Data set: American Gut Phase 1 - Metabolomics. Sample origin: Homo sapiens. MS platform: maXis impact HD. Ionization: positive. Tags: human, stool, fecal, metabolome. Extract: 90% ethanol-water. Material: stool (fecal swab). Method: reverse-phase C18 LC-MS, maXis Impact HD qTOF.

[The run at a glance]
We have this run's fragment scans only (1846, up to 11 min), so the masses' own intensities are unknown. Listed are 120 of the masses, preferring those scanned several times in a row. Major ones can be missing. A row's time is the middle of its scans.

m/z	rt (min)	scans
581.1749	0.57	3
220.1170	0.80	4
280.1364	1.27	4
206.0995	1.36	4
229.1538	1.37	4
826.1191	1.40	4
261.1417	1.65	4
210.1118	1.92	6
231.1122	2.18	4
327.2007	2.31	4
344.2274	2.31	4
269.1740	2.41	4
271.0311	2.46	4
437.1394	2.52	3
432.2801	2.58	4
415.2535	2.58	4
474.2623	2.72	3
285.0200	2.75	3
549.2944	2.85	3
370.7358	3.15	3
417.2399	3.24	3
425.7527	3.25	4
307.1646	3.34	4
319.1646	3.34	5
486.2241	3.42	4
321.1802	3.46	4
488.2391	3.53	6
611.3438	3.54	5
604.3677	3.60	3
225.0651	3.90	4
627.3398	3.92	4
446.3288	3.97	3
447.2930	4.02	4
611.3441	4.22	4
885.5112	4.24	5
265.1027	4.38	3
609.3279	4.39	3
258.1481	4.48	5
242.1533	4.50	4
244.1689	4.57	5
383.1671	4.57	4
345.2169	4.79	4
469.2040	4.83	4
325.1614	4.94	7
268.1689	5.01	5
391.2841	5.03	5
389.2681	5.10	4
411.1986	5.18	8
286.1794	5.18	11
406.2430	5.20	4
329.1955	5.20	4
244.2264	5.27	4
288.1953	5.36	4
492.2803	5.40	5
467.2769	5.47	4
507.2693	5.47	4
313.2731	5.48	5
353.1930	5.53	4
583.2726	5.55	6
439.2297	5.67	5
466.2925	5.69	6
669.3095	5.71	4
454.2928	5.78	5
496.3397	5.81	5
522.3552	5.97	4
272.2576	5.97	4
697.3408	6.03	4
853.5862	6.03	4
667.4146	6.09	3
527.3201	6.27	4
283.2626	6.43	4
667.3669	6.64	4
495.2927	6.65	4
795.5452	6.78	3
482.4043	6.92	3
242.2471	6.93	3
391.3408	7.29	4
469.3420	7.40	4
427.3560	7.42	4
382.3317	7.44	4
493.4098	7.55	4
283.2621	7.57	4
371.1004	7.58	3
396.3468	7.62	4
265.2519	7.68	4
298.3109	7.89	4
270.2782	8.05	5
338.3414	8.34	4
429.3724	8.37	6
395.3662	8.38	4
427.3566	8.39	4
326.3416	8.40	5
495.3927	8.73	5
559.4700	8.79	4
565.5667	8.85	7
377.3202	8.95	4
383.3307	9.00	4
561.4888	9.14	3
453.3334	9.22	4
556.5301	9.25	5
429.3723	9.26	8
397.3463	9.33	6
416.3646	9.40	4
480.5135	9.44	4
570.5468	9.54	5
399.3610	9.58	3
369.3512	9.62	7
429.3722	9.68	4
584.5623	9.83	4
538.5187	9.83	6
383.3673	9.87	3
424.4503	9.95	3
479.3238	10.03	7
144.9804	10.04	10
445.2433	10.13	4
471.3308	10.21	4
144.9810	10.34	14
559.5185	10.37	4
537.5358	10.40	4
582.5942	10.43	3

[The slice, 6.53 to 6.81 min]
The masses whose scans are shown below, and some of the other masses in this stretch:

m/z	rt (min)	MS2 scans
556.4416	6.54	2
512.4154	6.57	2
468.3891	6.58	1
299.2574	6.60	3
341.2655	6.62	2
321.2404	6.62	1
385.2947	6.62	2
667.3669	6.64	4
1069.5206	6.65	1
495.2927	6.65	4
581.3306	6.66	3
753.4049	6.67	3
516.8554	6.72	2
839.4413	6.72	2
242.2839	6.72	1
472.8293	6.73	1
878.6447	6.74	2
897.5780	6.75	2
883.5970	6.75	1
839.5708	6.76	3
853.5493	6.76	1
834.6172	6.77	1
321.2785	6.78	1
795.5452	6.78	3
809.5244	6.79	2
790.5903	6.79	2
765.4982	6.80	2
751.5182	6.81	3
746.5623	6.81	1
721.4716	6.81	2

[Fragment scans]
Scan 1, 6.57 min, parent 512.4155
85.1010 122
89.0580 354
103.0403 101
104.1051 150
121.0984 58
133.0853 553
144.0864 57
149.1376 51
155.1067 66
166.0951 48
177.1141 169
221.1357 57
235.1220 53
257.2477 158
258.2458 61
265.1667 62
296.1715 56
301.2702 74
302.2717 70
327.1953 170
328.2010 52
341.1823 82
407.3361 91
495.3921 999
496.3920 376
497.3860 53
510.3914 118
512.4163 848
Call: Ion formula probably C26H58NO8+. This scan alone may not settle the call.

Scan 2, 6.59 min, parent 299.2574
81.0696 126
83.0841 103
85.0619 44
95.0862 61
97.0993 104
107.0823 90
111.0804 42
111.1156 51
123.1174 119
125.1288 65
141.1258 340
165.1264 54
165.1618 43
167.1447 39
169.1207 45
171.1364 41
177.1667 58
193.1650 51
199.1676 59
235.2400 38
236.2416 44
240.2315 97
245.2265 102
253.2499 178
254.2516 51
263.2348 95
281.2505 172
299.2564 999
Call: Composition C18H35O3+; not identified further. This scan alone may not settle the call. (p = 0.97).
Fragment ions: 81.0696 C6H9+; 83.0841 C6H11+; 111.0804 C7H11O+ loss of C11H24O2; 111.1156 C8H15+ loss of C10H20O3; 141.1258 C9H17O+ loss of C9H18O2; 165.1618 C12H21+ loss of C6H14O3; 169.1207 C10H17O2+ loss of C8H18O; 171.1364 C10H19O2+ loss of C8H16O; 199.1676 C12H23O2+ loss of C6H12O; 235.2400 C17H31+ loss of CH2O2 + H2O; 245.2265 C18H29+ loss of 3 H2O; 253.2499 C17H33O+ loss of CH2O2; 263.2348 C18H31O+ loss of 2 H2O; 299.2564 C18H35O3+ precursor
Candidates for C18H34O3 [M+H]+, with the chance of each: FA 18:1+1O, CCCCCCCCC1OC1CCCCCCCC(=O)O: 0.09; 10-Oxooctadecanoic acid, CCCCCCCCC(=O)CCCCCCCCC(=O)O: 0.08; something else: 0.83

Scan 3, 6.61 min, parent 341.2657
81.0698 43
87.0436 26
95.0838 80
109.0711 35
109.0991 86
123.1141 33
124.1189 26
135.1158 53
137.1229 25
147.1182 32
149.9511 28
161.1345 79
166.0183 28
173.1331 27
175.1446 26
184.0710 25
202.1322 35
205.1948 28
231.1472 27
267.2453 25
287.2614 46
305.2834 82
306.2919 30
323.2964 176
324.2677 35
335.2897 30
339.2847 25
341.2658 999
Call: Ion formula probably C20H37O4+. This scan alone may not settle the call.

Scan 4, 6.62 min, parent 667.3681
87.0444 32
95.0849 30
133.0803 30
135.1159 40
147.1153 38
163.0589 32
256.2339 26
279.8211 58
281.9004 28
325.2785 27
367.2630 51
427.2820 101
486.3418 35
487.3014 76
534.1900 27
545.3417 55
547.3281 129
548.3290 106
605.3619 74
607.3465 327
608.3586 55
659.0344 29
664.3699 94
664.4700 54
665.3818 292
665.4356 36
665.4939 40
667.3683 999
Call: Neutral losses: C2H4O2 to 607.3465, C6H12O6 to 487.3014. Small ions: 147.1153 C11H15+, 135.1159 C10H15+, 95.0849 C7H11+, 87.0444 C4H7O2+. Formula: undetermined. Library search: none.

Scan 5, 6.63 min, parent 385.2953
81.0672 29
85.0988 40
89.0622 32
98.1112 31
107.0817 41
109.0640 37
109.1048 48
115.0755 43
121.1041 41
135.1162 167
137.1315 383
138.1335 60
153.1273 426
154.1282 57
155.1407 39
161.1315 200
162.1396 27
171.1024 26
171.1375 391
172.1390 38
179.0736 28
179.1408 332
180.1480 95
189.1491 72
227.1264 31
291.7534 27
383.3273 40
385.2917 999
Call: Small ions: 171.1375 C10H19O2+, 161.1315 C12H17+, 153.1273 C10H17O+, 137.1315 C10H17+, 135.1162 C10H15+, 115.0755 C6H11O2+. Formula: undetermined. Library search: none.

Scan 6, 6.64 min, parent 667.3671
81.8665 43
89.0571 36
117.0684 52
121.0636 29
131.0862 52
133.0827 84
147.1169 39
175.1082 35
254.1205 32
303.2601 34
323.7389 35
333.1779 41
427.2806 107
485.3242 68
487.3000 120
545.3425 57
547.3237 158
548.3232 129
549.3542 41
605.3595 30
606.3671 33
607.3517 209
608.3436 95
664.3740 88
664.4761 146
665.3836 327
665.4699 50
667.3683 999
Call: Neutral losses: C6H12O6 to 487.3000. Small ions: 147.1169 C11H15+. Formula: undetermined. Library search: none.

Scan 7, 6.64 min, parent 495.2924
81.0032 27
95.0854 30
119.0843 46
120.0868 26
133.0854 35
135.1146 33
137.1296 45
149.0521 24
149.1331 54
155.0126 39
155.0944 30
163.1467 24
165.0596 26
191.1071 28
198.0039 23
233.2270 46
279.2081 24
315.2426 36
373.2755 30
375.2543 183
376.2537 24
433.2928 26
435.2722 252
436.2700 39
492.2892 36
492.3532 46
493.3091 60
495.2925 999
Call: Ion formula probably C25H44NaO8+. This scan alone may not settle the call.

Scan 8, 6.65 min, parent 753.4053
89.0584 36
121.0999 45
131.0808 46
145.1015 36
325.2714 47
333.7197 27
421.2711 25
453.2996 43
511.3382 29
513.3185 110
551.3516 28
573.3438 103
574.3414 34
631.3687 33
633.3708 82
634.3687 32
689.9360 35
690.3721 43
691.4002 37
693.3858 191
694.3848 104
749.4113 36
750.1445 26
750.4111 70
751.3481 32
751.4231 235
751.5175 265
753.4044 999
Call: Neutral losses: C6H12O6 to 573.3438. Small ions: 121.0999 C9H13+, 89.0584 C4H9O2+. Formula: undetermined. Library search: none.

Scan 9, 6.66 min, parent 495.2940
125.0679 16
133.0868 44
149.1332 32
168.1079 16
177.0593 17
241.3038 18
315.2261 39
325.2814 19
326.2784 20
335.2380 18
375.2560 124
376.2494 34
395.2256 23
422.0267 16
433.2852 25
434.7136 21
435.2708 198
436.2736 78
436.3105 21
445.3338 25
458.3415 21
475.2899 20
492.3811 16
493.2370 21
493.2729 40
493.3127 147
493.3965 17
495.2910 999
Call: Ion formula probably C25H44NaO8+. This scan alone may not settle the call.

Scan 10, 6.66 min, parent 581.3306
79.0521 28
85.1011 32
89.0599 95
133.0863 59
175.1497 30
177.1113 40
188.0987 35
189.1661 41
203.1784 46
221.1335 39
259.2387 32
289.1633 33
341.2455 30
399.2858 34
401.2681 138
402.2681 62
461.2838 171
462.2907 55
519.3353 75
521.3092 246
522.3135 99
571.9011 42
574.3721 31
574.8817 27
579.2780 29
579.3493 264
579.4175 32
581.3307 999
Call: Ion formula probably C29H50NaO10+. (p = 0.57).
Fragment ions: 85.1011 C6H13+; 89.0599 C4H9O2+; 177.1113 C8H17O4+; 203.1784 C15H23+; 289.1633 C14H25O6+; 341.2455 C21H34NaO2+; 461.2838 C25H42NaO6+ loss of C4H8O4; 462.2907 C25H43NaO6+•; 521.3092 C29H45O8+; 581.3307 C29H50NaO10+ precursor

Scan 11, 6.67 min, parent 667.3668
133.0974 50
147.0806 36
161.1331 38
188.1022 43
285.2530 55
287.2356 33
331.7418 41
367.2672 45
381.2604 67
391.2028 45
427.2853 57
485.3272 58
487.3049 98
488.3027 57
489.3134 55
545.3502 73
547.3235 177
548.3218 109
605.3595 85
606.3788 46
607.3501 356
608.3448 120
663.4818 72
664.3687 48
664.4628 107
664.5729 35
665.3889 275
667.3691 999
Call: Neutral losses: C6H12O6 to 487.3049. Formula: undetermined. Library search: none.

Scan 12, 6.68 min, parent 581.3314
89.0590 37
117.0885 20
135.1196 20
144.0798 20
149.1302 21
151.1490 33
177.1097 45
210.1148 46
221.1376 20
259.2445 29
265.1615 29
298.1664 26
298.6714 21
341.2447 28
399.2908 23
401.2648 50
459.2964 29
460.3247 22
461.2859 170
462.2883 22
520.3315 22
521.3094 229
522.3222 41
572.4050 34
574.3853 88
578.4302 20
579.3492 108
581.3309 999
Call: Neutral losses: C2H4O2 to 521.3094, C6H12O6 to 401.2648. Small ions: 144.0798 C10H10N+, 89.0590 C4H9O2+. Commonly read as 89.0590 (polyethylene glycol unit), though other structures fit. Formula: undetermined. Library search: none.

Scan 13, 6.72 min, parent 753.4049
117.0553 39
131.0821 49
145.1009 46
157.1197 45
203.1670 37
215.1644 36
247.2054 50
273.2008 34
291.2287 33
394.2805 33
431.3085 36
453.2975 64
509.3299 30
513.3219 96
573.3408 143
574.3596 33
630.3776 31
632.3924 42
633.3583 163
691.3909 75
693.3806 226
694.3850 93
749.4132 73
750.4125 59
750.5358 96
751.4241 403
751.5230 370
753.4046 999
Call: Neutral losses: C2H4O2 to 693.3806, C6H12O6 to 573.3408. Small ions: 145.1009 C11H13+. Formula: undetermined. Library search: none.

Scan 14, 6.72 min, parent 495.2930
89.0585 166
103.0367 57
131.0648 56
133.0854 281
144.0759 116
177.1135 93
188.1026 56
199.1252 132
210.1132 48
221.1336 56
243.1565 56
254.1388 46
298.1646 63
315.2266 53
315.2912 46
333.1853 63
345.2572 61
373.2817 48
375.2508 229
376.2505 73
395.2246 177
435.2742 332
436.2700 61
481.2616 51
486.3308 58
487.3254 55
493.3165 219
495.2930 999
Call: Ion formula probably C25H44NaO8+. This scan alone may not settle the call.

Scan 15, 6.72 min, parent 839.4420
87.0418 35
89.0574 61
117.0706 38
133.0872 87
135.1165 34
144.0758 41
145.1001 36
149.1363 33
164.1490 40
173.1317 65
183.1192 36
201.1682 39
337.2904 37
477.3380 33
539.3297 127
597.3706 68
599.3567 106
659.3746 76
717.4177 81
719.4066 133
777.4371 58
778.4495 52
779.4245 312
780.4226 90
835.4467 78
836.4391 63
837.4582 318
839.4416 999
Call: Ion formula probably C41H68NaO16+. This scan alone may not settle the call.

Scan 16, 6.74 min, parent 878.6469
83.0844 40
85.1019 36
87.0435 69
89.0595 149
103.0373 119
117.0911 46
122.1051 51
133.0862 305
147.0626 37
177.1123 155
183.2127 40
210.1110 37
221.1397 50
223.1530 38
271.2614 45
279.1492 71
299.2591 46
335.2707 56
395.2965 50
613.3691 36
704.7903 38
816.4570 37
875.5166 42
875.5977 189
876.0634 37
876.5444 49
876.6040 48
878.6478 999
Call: Small ions: 133.0862 C6H13O3+, 117.0911 C6H13O2+, 103.0373 C4H7O3+, 89.0595 C4H9O2+, 87.0435 C4H7O2+, 83.0844 C6H11+. Commonly read as 133.0862 (polyethylene glycol unit), 89.0595 (polyethylene glycol unit), though other structures fit. Formula: undetermined. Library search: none.

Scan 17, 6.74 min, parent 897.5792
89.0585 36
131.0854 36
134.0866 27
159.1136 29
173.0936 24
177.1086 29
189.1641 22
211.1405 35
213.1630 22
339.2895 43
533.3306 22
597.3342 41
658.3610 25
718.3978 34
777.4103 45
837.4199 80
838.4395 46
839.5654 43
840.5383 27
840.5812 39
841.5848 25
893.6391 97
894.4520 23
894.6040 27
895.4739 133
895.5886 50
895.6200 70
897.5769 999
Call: Small ions: 131.0854 C10H11+, 89.0585 C4H9O2+. Commonly read as 89.0585 (polyethylene glycol unit), though other structures fit. Formula: undetermined. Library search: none.

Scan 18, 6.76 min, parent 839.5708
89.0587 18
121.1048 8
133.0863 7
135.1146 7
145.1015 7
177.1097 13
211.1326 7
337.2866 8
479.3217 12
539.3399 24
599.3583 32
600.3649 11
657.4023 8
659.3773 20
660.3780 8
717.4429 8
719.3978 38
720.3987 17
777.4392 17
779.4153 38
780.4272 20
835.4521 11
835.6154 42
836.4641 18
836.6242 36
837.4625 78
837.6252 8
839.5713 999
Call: Ion formula probably C41H84NaO15+. This ion alone may not settle the call.

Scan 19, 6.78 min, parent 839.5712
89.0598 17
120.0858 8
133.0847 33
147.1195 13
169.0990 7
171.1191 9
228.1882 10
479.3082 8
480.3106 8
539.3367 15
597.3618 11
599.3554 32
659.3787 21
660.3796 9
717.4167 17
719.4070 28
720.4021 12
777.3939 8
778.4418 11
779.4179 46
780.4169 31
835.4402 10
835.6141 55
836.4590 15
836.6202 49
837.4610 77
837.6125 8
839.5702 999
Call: Ion formula probably C41H84NaO15+. This ion alone may not settle the call.

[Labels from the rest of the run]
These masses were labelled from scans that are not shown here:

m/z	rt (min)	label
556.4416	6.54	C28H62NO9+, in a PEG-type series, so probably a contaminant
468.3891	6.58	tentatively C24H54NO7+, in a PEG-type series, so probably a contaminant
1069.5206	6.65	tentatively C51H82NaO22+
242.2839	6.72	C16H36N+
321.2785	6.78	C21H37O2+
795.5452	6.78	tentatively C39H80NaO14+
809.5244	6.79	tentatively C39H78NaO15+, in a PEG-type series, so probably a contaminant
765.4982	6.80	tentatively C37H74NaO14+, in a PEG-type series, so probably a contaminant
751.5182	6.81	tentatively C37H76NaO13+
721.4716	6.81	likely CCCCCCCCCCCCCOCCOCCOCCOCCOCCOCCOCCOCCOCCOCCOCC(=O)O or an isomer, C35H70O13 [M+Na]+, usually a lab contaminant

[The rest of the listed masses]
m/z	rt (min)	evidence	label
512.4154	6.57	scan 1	tentatively C26H58NO8+, in a PEG-type series, so probably a contaminant
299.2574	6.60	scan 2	probably C18H35O3+
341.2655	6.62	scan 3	tentatively C20H37O4+
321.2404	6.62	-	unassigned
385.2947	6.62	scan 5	unassigned
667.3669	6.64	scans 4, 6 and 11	unassigned
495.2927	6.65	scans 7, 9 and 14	tentatively C25H44NaO8+
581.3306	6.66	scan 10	tentatively C29H50NaO10+
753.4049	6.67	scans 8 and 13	unassigned
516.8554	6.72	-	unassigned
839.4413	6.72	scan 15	tentatively C41H68NaO16+
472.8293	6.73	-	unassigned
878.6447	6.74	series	probably an ethoxylated polymer, one of a series 44.026 Da apart in neutral mass
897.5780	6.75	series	probably an ethoxylated polymer, one of a series 44.026 Da apart in neutral mass
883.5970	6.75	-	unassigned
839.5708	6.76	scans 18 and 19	tentatively C41H84NaO15+
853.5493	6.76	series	probably an ethoxylated polymer, one of a series 44.026 Da apart in neutral mass
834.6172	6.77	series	probably an ethoxylated polymer, one of a series 44.026 Da apart in neutral mass
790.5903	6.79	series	probably an ethoxylated polymer, one of a series 44.026 Da apart in neutral mass
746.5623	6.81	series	probably an ethoxylated polymer, one of a series 44.026 Da apart in neutral mass